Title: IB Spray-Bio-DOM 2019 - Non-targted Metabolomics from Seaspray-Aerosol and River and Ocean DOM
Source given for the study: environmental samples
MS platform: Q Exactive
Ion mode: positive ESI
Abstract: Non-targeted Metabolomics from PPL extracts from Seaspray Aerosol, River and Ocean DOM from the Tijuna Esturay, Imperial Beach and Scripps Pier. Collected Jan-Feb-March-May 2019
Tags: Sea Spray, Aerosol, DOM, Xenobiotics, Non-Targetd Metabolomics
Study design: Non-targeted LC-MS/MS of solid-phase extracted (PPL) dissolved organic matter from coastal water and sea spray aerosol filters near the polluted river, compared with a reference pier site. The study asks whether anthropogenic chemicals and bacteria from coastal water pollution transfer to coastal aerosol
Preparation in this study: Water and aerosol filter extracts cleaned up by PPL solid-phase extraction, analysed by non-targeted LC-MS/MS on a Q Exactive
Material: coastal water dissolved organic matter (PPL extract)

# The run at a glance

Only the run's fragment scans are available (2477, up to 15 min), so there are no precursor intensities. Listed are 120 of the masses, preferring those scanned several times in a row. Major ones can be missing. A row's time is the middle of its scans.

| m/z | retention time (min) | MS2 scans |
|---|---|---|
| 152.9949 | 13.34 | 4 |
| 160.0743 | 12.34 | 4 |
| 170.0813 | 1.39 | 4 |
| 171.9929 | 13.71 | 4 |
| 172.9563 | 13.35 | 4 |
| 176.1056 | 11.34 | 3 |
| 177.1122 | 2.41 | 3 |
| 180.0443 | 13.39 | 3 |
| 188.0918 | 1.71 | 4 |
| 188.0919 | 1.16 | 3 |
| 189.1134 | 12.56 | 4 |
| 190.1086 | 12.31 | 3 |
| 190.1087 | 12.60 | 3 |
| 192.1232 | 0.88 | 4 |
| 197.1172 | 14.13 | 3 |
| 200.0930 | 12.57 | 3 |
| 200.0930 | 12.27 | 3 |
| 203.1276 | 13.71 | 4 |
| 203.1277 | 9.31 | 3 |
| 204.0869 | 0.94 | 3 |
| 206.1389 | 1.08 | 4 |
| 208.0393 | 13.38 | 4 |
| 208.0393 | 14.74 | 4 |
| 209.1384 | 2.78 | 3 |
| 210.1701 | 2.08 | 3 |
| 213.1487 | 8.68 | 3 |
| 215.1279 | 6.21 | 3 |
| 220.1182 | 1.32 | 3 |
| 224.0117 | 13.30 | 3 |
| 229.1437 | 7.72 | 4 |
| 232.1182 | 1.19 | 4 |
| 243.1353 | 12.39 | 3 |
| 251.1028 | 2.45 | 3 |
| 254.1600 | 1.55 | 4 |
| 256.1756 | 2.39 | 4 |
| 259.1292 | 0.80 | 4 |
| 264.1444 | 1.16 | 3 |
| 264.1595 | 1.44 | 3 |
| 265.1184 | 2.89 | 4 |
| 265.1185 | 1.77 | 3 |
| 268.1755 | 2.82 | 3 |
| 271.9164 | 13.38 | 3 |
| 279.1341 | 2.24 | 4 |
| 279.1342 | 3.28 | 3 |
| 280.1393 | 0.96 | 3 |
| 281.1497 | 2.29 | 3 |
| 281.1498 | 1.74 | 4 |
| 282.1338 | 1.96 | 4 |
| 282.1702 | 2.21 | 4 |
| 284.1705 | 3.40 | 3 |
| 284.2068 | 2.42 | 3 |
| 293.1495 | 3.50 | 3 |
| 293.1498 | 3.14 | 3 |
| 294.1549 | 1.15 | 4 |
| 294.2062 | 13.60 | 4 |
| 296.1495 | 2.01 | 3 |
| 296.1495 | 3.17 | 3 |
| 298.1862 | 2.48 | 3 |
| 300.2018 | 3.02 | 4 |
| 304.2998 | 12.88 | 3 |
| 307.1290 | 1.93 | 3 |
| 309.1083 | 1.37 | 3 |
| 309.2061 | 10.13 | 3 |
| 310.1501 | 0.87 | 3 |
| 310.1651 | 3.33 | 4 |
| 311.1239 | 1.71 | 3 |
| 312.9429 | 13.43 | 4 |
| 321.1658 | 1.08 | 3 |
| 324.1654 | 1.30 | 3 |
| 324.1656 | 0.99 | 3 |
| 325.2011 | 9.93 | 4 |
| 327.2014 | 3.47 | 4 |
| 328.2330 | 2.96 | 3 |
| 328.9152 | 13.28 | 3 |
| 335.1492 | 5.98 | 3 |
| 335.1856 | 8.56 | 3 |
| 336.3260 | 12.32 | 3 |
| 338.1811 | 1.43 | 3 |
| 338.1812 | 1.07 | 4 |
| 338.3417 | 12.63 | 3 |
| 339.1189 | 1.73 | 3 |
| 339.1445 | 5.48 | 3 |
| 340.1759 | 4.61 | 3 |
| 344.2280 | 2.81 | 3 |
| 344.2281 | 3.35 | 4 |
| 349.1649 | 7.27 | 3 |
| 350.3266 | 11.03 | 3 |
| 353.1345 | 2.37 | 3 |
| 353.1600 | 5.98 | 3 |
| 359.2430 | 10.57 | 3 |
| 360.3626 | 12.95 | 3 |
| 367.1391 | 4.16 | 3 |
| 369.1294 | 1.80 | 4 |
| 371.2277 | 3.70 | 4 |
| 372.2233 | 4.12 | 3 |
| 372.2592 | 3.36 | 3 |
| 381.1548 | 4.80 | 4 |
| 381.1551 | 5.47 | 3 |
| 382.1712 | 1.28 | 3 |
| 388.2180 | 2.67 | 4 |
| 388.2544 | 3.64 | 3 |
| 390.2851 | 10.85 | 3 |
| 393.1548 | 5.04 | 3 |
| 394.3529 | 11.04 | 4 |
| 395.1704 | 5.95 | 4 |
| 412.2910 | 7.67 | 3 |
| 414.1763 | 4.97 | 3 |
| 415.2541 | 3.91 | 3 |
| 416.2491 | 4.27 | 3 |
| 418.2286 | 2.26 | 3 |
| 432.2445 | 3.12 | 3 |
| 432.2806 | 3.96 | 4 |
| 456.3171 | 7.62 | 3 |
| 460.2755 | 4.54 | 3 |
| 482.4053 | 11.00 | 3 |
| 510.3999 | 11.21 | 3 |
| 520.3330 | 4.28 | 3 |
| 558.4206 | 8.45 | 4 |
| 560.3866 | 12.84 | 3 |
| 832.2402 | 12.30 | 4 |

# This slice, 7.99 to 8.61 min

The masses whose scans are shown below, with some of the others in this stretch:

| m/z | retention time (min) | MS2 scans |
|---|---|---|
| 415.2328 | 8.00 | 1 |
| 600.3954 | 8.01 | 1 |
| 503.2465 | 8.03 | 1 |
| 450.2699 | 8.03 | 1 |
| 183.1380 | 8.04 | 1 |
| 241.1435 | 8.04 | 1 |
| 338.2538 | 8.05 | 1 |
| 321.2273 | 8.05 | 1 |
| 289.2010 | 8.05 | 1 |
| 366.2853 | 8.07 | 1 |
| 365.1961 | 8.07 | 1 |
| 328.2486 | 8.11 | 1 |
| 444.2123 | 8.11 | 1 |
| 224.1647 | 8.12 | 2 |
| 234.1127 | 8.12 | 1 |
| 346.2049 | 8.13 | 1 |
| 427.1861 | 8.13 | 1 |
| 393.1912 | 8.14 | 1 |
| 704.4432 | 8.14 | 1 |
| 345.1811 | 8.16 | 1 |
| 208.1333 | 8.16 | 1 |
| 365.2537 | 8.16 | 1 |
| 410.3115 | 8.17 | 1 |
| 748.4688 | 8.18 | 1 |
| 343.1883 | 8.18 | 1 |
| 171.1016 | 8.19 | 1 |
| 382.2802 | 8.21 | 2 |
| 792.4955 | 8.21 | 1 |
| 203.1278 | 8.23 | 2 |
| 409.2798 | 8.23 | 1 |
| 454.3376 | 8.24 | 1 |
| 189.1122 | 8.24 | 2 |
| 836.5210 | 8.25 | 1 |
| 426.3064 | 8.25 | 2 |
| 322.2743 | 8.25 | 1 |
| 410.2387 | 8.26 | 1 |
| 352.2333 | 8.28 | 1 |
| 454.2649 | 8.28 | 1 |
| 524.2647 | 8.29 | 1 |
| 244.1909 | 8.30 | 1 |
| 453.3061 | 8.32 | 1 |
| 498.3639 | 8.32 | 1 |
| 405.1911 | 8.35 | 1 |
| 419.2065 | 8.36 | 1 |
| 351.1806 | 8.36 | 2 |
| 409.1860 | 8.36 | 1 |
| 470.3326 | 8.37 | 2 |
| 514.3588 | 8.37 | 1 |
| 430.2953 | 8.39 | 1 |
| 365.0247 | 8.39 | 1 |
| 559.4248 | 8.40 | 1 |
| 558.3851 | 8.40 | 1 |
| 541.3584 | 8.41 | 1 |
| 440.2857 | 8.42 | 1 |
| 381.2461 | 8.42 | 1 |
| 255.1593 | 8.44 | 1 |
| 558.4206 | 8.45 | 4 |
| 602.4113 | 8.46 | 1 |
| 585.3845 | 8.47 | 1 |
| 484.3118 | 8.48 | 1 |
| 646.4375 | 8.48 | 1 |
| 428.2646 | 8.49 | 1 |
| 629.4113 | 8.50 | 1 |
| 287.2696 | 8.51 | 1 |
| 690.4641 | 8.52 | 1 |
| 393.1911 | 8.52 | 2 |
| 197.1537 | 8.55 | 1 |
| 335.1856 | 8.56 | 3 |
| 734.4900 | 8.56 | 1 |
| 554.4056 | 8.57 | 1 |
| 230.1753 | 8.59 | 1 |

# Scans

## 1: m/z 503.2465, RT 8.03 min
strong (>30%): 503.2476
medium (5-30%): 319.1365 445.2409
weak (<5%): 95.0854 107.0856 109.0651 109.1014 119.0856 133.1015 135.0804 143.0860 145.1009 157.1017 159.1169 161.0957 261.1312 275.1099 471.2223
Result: Best ion formula, uncertain: C22H40NaO11+. (p = 0.56).
Peak formulas, by exact mass:
  95.0854 C7H11+
  107.0856 C8H11+
  109.0651 C7H9O+
  109.1014 C8H13+
  119.0856 C9H11+
  135.0804 C9H11O+
  261.1312 C10H22NaO6+
  275.1099 C10H20NaO7+
  319.1365 C12H24NaO8+ (C10H16O3 lost)
  445.2409 C20H38NaO9+ (C2H2O2 lost)
  503.2476 C22H40NaO11+ (precursor)

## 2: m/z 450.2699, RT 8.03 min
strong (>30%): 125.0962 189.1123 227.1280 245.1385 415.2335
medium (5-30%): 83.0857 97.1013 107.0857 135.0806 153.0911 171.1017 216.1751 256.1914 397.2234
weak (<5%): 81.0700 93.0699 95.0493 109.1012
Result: Best ion formula, uncertain: C21H40NO9+.
Peak formulas, by exact mass:
  81.0700 C6H9+
  83.0857 C6H11+
  93.0699 C7H9+
  97.1013 C7H13+
  107.0857 C8H11+
  109.1012 C8H13+
  125.0962 C8H13O+
  135.0806 C9H11O+
  153.0911 C9H13O2+
  171.1017 C9H15O3+
  189.1123 C9H17O4+
  216.1751 C15H22N+
  227.1280 C12H19O4+
  245.1385 C12H21O5+
  256.1914 C14H26NO3+ (C7H14O6 lost)
  397.2234 C21H33O7+ (2 H2O + NH3 lost)
  415.2335 C21H35O8+ (H2O + NH3 lost)

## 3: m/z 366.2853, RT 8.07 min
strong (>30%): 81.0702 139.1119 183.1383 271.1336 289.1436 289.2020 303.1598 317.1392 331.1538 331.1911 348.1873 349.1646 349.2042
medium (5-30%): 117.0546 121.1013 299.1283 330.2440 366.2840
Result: Likely formula C18H36O6 ([M+NH4]+, ion C18H40NO6+). Much of the strong signal is not assigned to this ion.

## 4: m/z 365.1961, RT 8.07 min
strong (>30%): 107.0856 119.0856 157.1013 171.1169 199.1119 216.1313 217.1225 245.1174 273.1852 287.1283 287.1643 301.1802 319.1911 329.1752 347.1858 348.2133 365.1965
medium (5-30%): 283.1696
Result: Likely formula C20H28O6 ([M+H]+, ion C20H29O6+). (p = 0.87).
Peak formulas, by exact mass:
  107.0856 C8H11+
  119.0856 C9H11+
  157.1013 C12H13+
  171.1169 C13H15+ (C7H14O6 lost)
  199.1119 C14H15O+ (C6H14O5 lost)
  217.1225 C14H17O2+ (C6H12O4 lost)
  245.1174 C15H17O3+ (C5H12O3 lost)
  273.1852 C18H25O2+ (C2H4O4 lost)
  283.1696 C19H23O2+
  287.1283 C17H19O4+
  287.1643 C18H23O3+ (C2H6O3 lost)
  301.1802 C19H25O3+ (CH2O2 + H2O lost)
  319.1911 C19H27O4+ (CH2O2 lost)
  329.1752 C20H25O4+ (2 H2O lost)
  347.1858 C20H27O5+ (H2O lost)
  365.1965 C20H29O6+ (precursor)

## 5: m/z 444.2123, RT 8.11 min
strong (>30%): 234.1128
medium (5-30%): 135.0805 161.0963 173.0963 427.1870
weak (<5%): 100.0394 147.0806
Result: Likely CC(C)(c1ccc(OCC2CNC(=O)O2)cc1)c1ccc(OCC2CNC(=O)O2)cc1 (C23H26N2O6, [M+NH4]+). (p = 0.73). Likely class: Benzene and substituted derivatives.
Peak formulas, by exact mass:
  135.0805 C9H11O+
  161.0963 C11H13O+
  173.0963 C12H13O+
  234.1128 C13H16NO3+ (*C(C)(C)c1ccc(OCC2CNC(=O)O2)cc1)
  427.1870 C23H27N2O6+ (NH3 lost)
Chance of each structure for C23H26N2O6 [M+NH4]+:
  CC(C)(c1ccc(OCC2CNC(=O)O2)cc1)c1ccc(OCC2CNC(=O)O2)cc1 0.73
  none of these 0.27

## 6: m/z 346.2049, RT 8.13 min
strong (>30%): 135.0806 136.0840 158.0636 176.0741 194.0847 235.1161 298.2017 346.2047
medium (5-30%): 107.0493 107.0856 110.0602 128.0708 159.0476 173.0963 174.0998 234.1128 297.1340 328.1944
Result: Best ion formula, uncertain: C17H32NO4S+. A better scan would help confirm this. (p = 0.84).
Peak formulas, by exact mass:
  107.0493 C7H7O+
  107.0856 C8H11+
  110.0602 C6H8NO+
  128.0708 C6H10NO2+
  135.0806 C9H11O+
  158.0636 C7H12NOS+ (C10H20O3 lost)
  159.0476 C7H11O2S+ (C10H21NO2 lost)
  173.0963 C12H13O+
  176.0741 C7H14NO2S+ (C10H18O2 lost)
  194.0847 C7H16NO3S+ (C10H16O lost)
  235.1161 C14H19OS+
  298.2017 C16H28NO4+ (CH4S lost)
  328.1944 C17H30NO3S+ (H2O lost)
  346.2047 C17H32NO4S+ (precursor)

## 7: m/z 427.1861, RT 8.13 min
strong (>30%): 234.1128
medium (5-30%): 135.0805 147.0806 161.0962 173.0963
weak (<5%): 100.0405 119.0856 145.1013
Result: Appears at about the same time as scan 5, and the two masses fit one molecule, C23H26N2O6, as [M+NH4]+ there and [M+H]+ here. [M+H]+ of C23H26N2O6; best candidate, uncertain: CC(C)(c1ccc(OCC2CNC(=O)O2)cc1)c1ccc(OCC2CNC(=O)O2)cc1. (p = 0.53).
Peak formulas, by exact mass:
  135.0805 C9H11O+
  147.0806 C10H11O+
  161.0962 C11H13O+
  173.0963 C12H13O+
  234.1128 C13H16NO3+ (C10H11NO3 lost)
Chance of each structure for C23H26N2O6 [M+H]+:
  CC(C)(c1ccc(OCC2CNC(=O)O2)cc1)c1ccc(OCC2CNC(=O)O2)cc1 0.53
  none of these 0.47

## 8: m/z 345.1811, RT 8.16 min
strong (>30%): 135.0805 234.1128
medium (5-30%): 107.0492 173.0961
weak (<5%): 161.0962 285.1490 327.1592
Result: Composition C19H25N2O4+; not identified further. (p = 0.97).
Peak formulas, by exact mass:
  107.0492 C7H7O+
  135.0805 C9H11O+
  173.0961 C12H13O+ (C7H12N2O3 lost)
  234.1128 C13H16NO3+ (C6H9NO lost)

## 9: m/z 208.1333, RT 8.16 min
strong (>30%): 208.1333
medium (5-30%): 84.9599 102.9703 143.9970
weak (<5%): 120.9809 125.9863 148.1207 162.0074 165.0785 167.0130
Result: Best ion formula, uncertain: C12H18NO2+.

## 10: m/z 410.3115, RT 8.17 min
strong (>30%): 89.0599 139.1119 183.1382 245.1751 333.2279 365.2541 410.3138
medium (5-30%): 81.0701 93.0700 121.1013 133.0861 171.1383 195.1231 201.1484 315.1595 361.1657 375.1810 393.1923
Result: Best ion formula, uncertain: C20H44NO7+. This ion alone may not settle the call. (p = 0.55).
Peak formulas, by exact mass:
  81.0701 C6H9+
  89.0599 C4H9O2+
  93.0700 C7H9+
  121.1013 C9H13+
  133.0861 C6H13O3+
  139.1119 C9H15O+
  171.1383 C10H19O2+
  183.1382 C11H19O2+
  195.1231 C8H19O5+
  201.1484 C11H21O3+
  333.2279 C17H33O6+
  365.2541 C18H37O7+ (C2H7N lost)
  410.3138 C20H44NO7+ (precursor)

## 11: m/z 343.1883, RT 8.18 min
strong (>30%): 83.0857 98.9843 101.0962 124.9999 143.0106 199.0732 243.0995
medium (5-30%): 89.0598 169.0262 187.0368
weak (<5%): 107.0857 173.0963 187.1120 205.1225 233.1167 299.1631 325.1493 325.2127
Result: [M+H]+ of C14H31O7P; best candidate, uncertain: bis(2-butoxyethyl) 2-hydroxyethyl phosphate, CCCCOCCOP(=O)(OCCO)OCCOCCCC. (p = 0.63). Likely class: Organic phosphoric acids and derivatives.
Peak formulas, by exact mass:
  83.0857 C6H11+
  89.0598 C4H9O2+
  98.9843 H4O4P+
  101.0962 C6H13O+
  124.9999 C2H6O4P+
  143.0106 C2H8O5P+
  169.0262 C4H10O5P+ (C10H22O2 lost)
  173.0963 C12H13O+
  187.0368 C4H12O6P+ (C10H20O lost)
  199.0732 C6H16O5P+ (C8H16O2 lost)
  243.0995 C8H20O6P+ (C6H12O lost)
Chance of each structure for C14H31O7P [M+H]+:
  bis(2-butoxyethyl) 2-hydroxyethyl phosphate, CCCCOCCOP(=O)(OCCO)OCCOCCCC 0.63
  CCCCOCCOCCOP(=O)(O)OCCOCCCC (in silico) 0.05
  none of these 0.32

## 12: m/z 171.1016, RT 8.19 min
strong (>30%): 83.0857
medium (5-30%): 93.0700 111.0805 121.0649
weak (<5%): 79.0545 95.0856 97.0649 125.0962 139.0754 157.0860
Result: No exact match. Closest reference: Vanylglycol, COc1cc(C(O)CO)ccc1O ([M+H-H2O]+ 167.0703), shifted by +4.0313 (+H4). That gives C9H15O3+. The link is tentative.
Peak formulas, by exact mass:
  79.0545 C6H7+ (C3H8O3 lost)
  83.0857 C6H11+ (C3H4O3 lost)
  93.0700 C7H9+ (C2H6O3 lost)
  95.0856 C7H11+ (C2H4O3 lost)
  97.0649 C6H9O+ (C3H6O2 lost)
  111.0805 C7H11O+ (C2H4O2 lost)
  121.0649 C8H9O+
  125.0962 C8H13O+ (CH2O2 lost)
  139.0754 C8H11O2+ (CH4O lost)

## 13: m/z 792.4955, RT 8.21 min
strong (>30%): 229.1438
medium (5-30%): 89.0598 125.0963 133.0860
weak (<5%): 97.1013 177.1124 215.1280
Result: Likely formula C36H70O17 ([M+NH4]+, ion C36H74NO17+). (p = 0.88).
Peak formulas, by exact mass:
  89.0598 C4H9O2+
  97.1013 C7H13+
  125.0963 C8H13O+
  133.0860 C6H13O3+
  229.1438 C12H21O4+
Chance of each structure for C36H70O17 [M+NH4]+:
  COC(=O)CCCCCCCC(=O)OCCOCCOCCOCCOCCOCCOCCOCCOCCOCCOCCOCCOCCO (in silico) 0.13
  O=C(O)CCCCCCCCC(=O)OCCOCCOCCOCCOCCOCCOCCOCCOCCOCCOCCOCCOCCO (in silico) 0.03
  none of these 0.84

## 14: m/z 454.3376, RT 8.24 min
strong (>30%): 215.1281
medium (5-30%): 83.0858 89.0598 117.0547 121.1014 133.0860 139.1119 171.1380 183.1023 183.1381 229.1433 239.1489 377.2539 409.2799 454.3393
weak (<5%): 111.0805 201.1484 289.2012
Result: Likely formula C22H44O8 ([M+NH4]+, ion C22H48NO8+). (p = 0.75).
Peak formulas, by exact mass:
  83.0858 C6H11+
  89.0598 C4H9O2+
  111.0805 C7H11O+
  117.0547 C5H9O3+
  121.1014 C9H13+
  133.0860 C6H13O3+
  139.1119 C9H15O+
  171.1380 C10H19O2+
  183.1023 C10H15O3+
  183.1381 C11H19O2+
  201.1484 C11H21O3+
  215.1281 C11H19O4+
  229.1433 C12H21O4+
  239.1489 C10H23O6+
  377.2539 C19H37O7+
  409.2799 C20H41O8+ (C2H7N lost)
  454.3393 C22H48NO8+ (precursor)

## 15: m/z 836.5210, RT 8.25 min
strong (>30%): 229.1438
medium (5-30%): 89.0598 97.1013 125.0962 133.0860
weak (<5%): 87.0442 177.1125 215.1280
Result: Likely formula C38H74O18 ([M+NH4]+, ion C38H78NO18+). (p = 0.80).
Peak formulas, by exact mass:
  89.0598 C4H9O2+
  97.1013 C7H13+
  125.0962 C8H13O+
  133.0860 C6H13O3+
  229.1438 C12H21O4+
Chance of each structure for C38H74O18 [M+NH4]+:
  COC(=O)CCCCCCCC(=O)OCCOCCOCCOCCOCCOCCOCCOCCOCCOCCOCCOCCOCCOCCO (in silico) 0.14
  O=C(O)CCCCCCCCC(=O)OCCOCCOCCOCCOCCOCCOCCOCCOCCOCCOCCOCCOCCOCCO (in silico) 0.04
  none of these 0.82

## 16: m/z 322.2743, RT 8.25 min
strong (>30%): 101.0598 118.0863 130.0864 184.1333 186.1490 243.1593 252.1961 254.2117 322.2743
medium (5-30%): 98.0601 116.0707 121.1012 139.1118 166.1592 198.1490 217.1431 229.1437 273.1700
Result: Best ion formula, uncertain: C20H36NO2+. (p = 0.72).
Peak formulas, by exact mass:
  98.0601 C5H8NO+
  101.0598 C5H9O2+
  116.0707 C5H10NO2+
  118.0863 C5H12NO2+
  121.1012 C9H13+
  130.0864 C6H12NO2+ (C14H24 lost)
  139.1118 C9H15O+ (C11H21NO lost)
  166.1592 C11H20N+ (C9H16O2 lost)
  184.1333 C10H18NO2+ (C10H18 lost)
  186.1490 C10H20NO2+ (C10H16 lost)
  198.1490 C11H20NO2+ (C9H16 lost)
  252.1961 C15H26NO2+ (C5H10 lost)
  254.2117 C15H28NO2+ (C5H8 lost)
  322.2743 C20H36NO2+ (precursor)

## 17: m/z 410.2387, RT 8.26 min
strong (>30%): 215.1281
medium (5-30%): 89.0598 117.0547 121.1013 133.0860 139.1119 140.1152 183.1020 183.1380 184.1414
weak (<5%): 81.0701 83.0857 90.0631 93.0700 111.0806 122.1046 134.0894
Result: Best ion formula, uncertain: C18H36NO9+. This ion alone may not settle the call. (p = 0.50).
Peak formulas, by exact mass:
  81.0701 C6H9+
  89.0598 C4H9O2+
  117.0547 C5H9O3+
  121.1013 C9H13+
  133.0860 C6H13O3+
  139.1119 C9H15O+
  183.1020 C10H15O3+
  183.1380 C11H19O2+
  215.1281 C11H19O4+ (C7H17NO5 lost)

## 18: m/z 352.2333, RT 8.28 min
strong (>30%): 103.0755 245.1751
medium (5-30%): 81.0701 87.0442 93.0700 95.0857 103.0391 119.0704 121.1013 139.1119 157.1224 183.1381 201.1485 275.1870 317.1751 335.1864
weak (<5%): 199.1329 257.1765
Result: Best ion formula, uncertain: C16H34NO7+. (p = 0.59).
Peak formulas, by exact mass:
  81.0701 C6H9+
  87.0442 C4H7O2+
  93.0700 C7H9+
  95.0857 C7H11+
  103.0391 C4H7O3+
  103.0755 C5H11O2+
  119.0704 C5H11O3+
  121.1013 C9H13+
  139.1119 C9H15O+
  157.1224 C9H17O2+ (C7H17NO5 lost)
  183.1381 C11H19O2+
  201.1485 C11H21O3+ (C5H13NO4 lost)
  245.1751 C13H25O4+ (C3H9NO3 lost)

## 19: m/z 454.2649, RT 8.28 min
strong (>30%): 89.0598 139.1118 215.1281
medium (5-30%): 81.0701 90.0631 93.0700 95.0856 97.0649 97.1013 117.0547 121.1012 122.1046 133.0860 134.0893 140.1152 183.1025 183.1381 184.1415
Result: Likely formula C20H36O10 ([M+NH4]+, ion C20H40NO10+). (p = 0.90).
Peak formulas, by exact mass:
  81.0701 C6H9+
  89.0598 C4H9O2+
  93.0700 C7H9+
  95.0856 C7H11+
  97.0649 C6H9O+
  97.1013 C7H13+
  117.0547 C5H9O3+
  121.1012 C9H13+
  133.0860 C6H13O3+
  139.1118 C9H15O+
  183.1025 C10H15O3+
  183.1381 C11H19O2+
  215.1281 C11H19O4+

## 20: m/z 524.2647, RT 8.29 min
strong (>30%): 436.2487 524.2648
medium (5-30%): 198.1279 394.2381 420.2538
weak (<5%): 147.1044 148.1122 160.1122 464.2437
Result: Best ion formula, uncertain: C30H38NO7+. (p = 0.69).
Peak formulas, by exact mass:
  147.1044 C10H13N+•
  148.1122 C10H14N+
  198.1279 C14H16N+
  394.2381 C25H32NO3+ (C5H6O4 lost)
  420.2538 C27H34NO3+ (C3H4O4 lost)
  436.2487 C27H34NO4+ (C3H4O3 lost)
  464.2437 C28H34NO5+ (C2H4O2 lost)
  524.2648 C30H38NO7+ (precursor)

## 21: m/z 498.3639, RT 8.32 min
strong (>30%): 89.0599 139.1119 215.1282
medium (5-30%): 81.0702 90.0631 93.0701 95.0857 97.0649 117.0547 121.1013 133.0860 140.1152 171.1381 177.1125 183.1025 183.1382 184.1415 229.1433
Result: Likely formula C24H48O9 ([M+NH4]+, ion C24H52NO9+). (p = 0.80).
Peak formulas, by exact mass:
  81.0702 C6H9+
  89.0599 C4H9O2+
  93.0701 C7H9+
  95.0857 C7H11+
  97.0649 C6H9O+
  117.0547 C5H9O3+
  121.1013 C9H13+
  133.0860 C6H13O3+
  139.1119 C9H15O+
  171.1381 C10H19O2+
  177.1125 C8H17O4+
  183.1025 C10H15O3+
  183.1382 C11H19O2+
  215.1282 C11H19O4+
  229.1433 C12H21O4+

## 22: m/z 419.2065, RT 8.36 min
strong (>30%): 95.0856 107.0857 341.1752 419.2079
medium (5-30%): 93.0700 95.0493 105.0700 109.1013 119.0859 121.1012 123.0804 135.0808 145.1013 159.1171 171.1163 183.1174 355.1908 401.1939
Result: Composition C23H31O7+; not identified further. (p = 1.00).
Peak formulas, by exact mass:
  93.0700 C7H9+
  95.0493 C6H7O+
  95.0856 C7H11+
  105.0700 C8H9+
  107.0857 C8H11+
  109.1013 C8H13+
  119.0859 C9H11+
  121.1012 C9H13+
  123.0804 C8H11O+
  135.0808 C9H11O+
  145.1013 C11H13+
  159.1171 C12H15+
  171.1163 C13H15+
  183.1174 C14H15+
  341.1752 C21H25O4+ (C2H6O3 lost)
  355.1908 C22H27O4+ (CH2O2 + H2O lost)
  419.2079 C23H31O7+ (precursor)

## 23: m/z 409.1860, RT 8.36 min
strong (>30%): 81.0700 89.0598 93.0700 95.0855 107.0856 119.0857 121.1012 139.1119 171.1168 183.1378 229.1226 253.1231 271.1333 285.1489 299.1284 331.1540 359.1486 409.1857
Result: Best ion formula, uncertain: C21H29O8+. (p = 0.88).
Peak formulas, by exact mass:
  81.0700 C6H9+
  89.0598 C4H9O2+
  93.0700 C7H9+
  95.0855 C7H11+
  107.0856 C8H11+
  119.0857 C9H11+
  121.1012 C9H13+
  139.1119 C9H15O+
  171.1168 C13H15+
  183.1378 C11H19O2+
  229.1226 C15H17O2+ (C6H12O6 lost)
  271.1333 C17H19O3+ (C4H10O5 lost)
  285.1489 C18H21O3+ (C3H8O5 lost)
  299.1284 C18H19O4+
  331.1540 C19H23O5+ (C2H6O3 lost)
  359.1486 C20H23O6+
  409.1857 C21H29O8+ (precursor)

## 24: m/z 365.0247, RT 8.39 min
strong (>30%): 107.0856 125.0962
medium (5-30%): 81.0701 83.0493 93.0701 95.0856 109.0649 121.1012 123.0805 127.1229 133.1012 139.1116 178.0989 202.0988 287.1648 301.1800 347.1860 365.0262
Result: Small ions: 139.1116 C9H15O+, 133.1012 C10H13+, 127.1229 C7H15N2+, 125.0962 C8H13O+, 123.0805 C8H11O+, 121.1012 C9H13+, 109.0649 C7H9O+, 107.0856 C8H11+, 95.0856 C7H11+, 93.0701 C7H9+, 83.0493 C5H7O+, 81.0701 C6H9+.

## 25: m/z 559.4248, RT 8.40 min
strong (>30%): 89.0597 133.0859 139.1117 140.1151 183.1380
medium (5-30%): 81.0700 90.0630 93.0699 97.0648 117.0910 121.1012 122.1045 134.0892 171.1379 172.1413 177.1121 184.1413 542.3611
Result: Likely formula C27H56O10 ([M+NH4]+, ion C27H60NO10+). The selected precursor is its M+1 isotope peak. (p = 0.82)

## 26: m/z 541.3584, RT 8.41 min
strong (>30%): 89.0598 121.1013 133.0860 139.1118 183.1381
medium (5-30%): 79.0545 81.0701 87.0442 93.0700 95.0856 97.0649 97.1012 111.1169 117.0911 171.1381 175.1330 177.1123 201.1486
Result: Composition C26H53O11+; not identified further. (p = 0.91).
Peak formulas, by exact mass:
  79.0545 C6H7+
  81.0701 C6H9+
  87.0442 C4H7O2+
  89.0598 C4H9O2+
  93.0700 C7H9+
  95.0856 C7H11+
  97.0649 C6H9O+
  97.1012 C7H13+
  111.1169 C8H15+
  117.0911 C6H13O2+
  121.1013 C9H13+
  133.0860 C6H13O3+
  139.1118 C9H15O+
  171.1381 C10H19O2+
  175.1330 C9H19O3+
  177.1123 C8H17O4+
  183.1381 C11H19O2+
  201.1486 C11H21O3+

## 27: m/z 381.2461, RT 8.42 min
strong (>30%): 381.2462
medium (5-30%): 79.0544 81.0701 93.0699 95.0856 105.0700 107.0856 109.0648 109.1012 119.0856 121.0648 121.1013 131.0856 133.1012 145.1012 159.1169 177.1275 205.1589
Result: Candidate ion formulas, none certain: C22H37O3S+ 0.54. Under C22H37O3S+: assigned product ions: 205.1589 C14H21O+, 177.1275 C12H17O+, 159.1169 C12H15+, 145.1012 C11H13+, 133.1012 C10H13+, 131.0856 C10H11+, 121.1013 C9H13+, 121.0648 C8H9O+, 119.0856 C9H11+, 109.1012 C8H13+, 109.0648 C7H9O+, 107.0856 C8H11+, 105.0700 C8H9+, 95.0856 C7H11+, 93.0699 C7H9+, 81.0701 C6H9+, 79.0544 C6H7+.

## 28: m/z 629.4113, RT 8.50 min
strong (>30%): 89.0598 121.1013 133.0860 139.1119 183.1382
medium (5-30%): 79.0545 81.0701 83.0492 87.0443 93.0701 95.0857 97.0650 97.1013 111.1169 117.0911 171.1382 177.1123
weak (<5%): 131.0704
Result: Composition C30H61O13+; not identified further. (p = 0.97).
Peak formulas, by exact mass:
  79.0545 C6H7+
  81.0701 C6H9+
  83.0492 C5H7O+
  87.0443 C4H7O2+
  89.0598 C4H9O2+
  93.0701 C7H9+
  95.0857 C7H11+
  97.0650 C6H9O+
  97.1013 C7H13+
  111.1169 C8H15+
  117.0911 C6H13O2+
  121.1013 C9H13+
  131.0704 C6H11O3+
  133.0860 C6H13O3+
  139.1119 C9H15O+
  171.1382 C10H19O2+
  177.1123 C8H17O4+
  183.1382 C11H19O2+

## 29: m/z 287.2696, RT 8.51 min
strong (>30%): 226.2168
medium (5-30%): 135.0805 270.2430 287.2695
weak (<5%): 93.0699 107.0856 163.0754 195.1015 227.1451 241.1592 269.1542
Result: Likely formula C16H34N2O2 ([M+H]+, ion C16H35N2O2+). (p = 0.95).
Peak formulas, by exact mass:
  107.0856 C8H11+
  135.0805 C9H11O+
  226.2168 C14H28NO+ (C2H7NO lost)
  270.2430 C16H32NO2+ (NH3 lost)
  287.2695 C16H35N2O2+ (precursor)
Chance of each structure for C16H34N2O2 [M+H]+:
  N-[2-(2-hydroxyethylamino)ethyl]dodecanamide, CCCCCCCCCCCC(=O)NCCNCCO 0.46
  none of these 0.54

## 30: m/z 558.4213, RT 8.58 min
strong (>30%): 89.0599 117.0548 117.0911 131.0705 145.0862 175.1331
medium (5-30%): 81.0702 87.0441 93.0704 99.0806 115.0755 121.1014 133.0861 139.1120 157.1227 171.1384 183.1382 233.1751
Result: Tentatively PPG (9), CC(O)COC(C)COC(C)COC(C)COC(C)COC(C)COC(C)COC(C)COC(C)CO or a related isomer (C27H56O10, [M+NH4]+). (p = 0.65).
Peak formulas, by exact mass:
  81.0702 C6H9+
  87.0441 C4H7O2+
  89.0599 C4H9O2+
  93.0704 C7H9+
  99.0806 C6H11O+
  115.0755 C6H11O2+
  117.0548 C5H9O3+
  117.0911 C6H13O2+
  121.1014 C9H13+
  131.0705 C6H11O3+
  133.0861 C6H13O3+
  139.1120 C9H15O+
  145.0862 C7H13O3+
  157.1227 C9H17O2+
  171.1384 C10H19O2+
  175.1331 C9H19O3+
  183.1382 C11H19O2+
  233.1751 C12H25O4+
Chance of each structure for C27H56O10 [M+NH4]+:
  PPG (9), CC(O)COC(C)COC(C)COC(C)COC(C)COC(C)COC(C)COC(C)COC(C)CO 0.45
  none of these 0.55

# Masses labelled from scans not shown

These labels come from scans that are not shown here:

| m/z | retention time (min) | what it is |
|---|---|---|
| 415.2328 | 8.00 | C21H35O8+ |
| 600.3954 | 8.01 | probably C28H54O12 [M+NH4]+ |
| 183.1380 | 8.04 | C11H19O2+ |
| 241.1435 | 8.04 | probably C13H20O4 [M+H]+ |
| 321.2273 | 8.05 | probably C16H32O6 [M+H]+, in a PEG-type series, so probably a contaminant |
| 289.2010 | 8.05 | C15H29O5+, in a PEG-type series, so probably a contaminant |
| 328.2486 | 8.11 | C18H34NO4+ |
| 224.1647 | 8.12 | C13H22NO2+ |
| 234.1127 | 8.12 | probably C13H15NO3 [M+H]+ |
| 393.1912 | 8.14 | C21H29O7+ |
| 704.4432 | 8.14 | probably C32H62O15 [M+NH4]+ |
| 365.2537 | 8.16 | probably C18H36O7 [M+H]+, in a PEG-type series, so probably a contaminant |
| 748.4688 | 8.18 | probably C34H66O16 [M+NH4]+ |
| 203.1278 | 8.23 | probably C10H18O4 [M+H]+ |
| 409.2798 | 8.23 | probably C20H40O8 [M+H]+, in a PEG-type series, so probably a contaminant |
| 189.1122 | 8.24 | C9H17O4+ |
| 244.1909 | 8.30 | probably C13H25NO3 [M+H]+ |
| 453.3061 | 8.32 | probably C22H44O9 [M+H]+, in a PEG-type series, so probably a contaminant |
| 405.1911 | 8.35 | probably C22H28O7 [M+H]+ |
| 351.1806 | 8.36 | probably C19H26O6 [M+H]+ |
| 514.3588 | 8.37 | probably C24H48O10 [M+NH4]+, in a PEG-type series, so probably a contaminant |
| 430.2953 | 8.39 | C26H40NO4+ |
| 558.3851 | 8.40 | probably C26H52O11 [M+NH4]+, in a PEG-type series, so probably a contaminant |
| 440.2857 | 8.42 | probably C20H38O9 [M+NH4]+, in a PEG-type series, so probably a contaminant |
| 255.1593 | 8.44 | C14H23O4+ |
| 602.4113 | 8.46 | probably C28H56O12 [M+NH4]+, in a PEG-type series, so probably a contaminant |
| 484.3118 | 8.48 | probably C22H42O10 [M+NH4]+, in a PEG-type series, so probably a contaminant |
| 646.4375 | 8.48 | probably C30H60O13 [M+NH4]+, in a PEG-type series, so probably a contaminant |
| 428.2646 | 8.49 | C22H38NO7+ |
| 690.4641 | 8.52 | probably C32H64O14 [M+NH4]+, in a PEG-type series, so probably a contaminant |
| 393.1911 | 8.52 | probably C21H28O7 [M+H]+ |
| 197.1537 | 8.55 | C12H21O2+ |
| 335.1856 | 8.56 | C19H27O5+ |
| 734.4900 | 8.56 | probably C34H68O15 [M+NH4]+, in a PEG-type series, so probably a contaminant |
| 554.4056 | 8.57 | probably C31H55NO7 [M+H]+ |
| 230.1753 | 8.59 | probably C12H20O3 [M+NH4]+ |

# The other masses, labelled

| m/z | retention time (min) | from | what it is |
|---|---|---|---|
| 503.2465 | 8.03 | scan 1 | tentatively C22H40NaO11+ |
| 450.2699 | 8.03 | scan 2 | tentatively C21H40NO9+ |
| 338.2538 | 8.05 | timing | probably [M+NH4]+ of the molecule that gives 321.2273 (C16H32O6), in a PEG-type series, so probably a contaminant |
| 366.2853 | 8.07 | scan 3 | probably C18H36O6 [M+NH4]+ (the spectrum may be mixed), in a PEG-type series, so probably a contaminant |
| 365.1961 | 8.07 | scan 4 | probably C20H28O6 [M+H]+ |
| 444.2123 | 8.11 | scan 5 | likely CC(C)(c1ccc(OCC2CNC(=O)O2)cc1)c1ccc(OCC2CNC(=O)O2)cc1, C23H26N2O6 [M+NH4]+, usually a lab contaminant |
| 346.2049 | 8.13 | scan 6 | tentatively C17H32NO4S+ |
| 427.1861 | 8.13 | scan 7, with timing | probably [M+H]+ of the molecule that gives 444.2123 (C23H26N2O6), usually a lab contaminant |
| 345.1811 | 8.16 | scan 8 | C19H25N2O4+ |
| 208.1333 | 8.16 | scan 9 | tentatively C12H18NO2+ |
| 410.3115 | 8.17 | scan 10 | tentatively C20H44NO7+, in a PEG-type series, so probably a contaminant |
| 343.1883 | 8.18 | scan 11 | tentatively bis(2-butoxyethyl) 2-hydroxyethyl phosphate, C14H31O7P [M+H]+, usually a lab contaminant |
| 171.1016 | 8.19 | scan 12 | C9H15O3+ |
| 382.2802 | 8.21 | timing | probably [M+NH4]+ of the molecule that gives 365.2537 (C18H36O7), in a PEG-type series, so probably a contaminant |
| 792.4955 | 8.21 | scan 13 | probably C36H70O17 [M+NH4]+ |
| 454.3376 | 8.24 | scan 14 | probably C22H44O8 [M+NH4]+, in a PEG-type series, so probably a contaminant |
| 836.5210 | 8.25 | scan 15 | probably C38H74O18 [M+NH4]+ |
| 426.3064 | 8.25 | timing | probably [M+NH4]+ of the molecule that gives 409.2798 (C20H40O8), in a PEG-type series, so probably a contaminant |
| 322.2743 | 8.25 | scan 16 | tentatively C20H36NO2+ |
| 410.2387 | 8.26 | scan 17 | tentatively C18H36NO9+ |
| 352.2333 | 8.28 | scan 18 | tentatively C16H34NO7+, in a PEG-type series, so probably a contaminant |
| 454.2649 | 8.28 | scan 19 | probably C20H36O10 [M+NH4]+ |
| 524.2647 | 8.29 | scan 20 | tentatively C30H38NO7+ |
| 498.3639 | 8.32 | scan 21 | probably C24H48O9 [M+NH4]+, in a PEG-type series, so probably a contaminant |
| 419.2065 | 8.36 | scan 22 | C23H31O7+ |
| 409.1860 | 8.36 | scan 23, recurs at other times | tentatively C21H29O8+ (perhaps background, or a peak's tail) |
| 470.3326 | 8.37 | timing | probably [M+NH4]+ of the molecule that gives 453.3061 (C22H44O9), in a PEG-type series, so probably a contaminant |
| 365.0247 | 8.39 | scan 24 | no label |
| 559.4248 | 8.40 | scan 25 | perhaps an isotope peak of C27H60NO10+ |
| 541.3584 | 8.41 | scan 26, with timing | probably [M+H]+ of the molecule that gives 558.3851 (C26H52O11), in a PEG-type series, so probably a contaminant |
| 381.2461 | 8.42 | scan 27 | no label |
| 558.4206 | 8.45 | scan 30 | tentatively PPG (9) or an isomer, C27H56O10 [M+NH4]+, usually a lab contaminant |
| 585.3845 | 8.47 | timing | probably [M+H]+ of the molecule that gives 602.4113 (C28H56O12), in a PEG-type series, so probably a contaminant |
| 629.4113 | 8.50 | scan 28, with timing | probably [M+H]+ of the molecule that gives 646.4375 (C30H60O13), in a PEG-type series, so probably a contaminant |
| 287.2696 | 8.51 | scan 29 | probably C16H34N2O2 [M+H]+ |

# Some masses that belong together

- At 8.05 min, 2 masses probably come from one molecule, C16H32O6, in a PEG-type series, so probably a contaminant: 321.2273 [M+H]+ and 338.2538 [M+NH4]+.
- At 8.11 min, 2 masses probably come from one molecule, likely CC(C)(c1ccc(OCC2CNC(=O)O2)cc1)c1ccc(OCC2CNC(=O)O2)cc1 (C23H26N2O6), usually a lab contaminant: 444.2123 [M+NH4]+ and 427.1861 [M+H]+.
- At 8.16 min, 2 masses probably come from one molecule, C18H36O7, in a PEG-type series, so probably a contaminant: 365.2537 [M+H]+ and 382.2802 [M+NH4]+.
- At 8.23 min, 2 masses probably come from one molecule, C20H40O8, in a PEG-type series, so probably a contaminant: 409.2798 [M+H]+ and 426.3064 [M+NH4]+.
- At 8.32 min, 2 masses probably come from one molecule, C22H44O9, in a PEG-type series, so probably a contaminant: 453.3061 [M+H]+ and 470.3326 [M+NH4]+.
- At 8.40 min, 2 masses probably come from one molecule, C26H52O11, in a PEG-type series, so probably a contaminant: 558.3851 [M+NH4]+ and 541.3584 [M+H]+.
- At 8.46 min, 2 masses probably come from one molecule, C28H56O12, in a PEG-type series, so probably a contaminant: 602.4113 [M+NH4]+ and 585.3845 [M+H]+.
- At 8.48 min, 2 masses probably come from one molecule, C30H60O13, in a PEG-type series, so probably a contaminant: 646.4375 [M+NH4]+ and 629.4113 [M+H]+.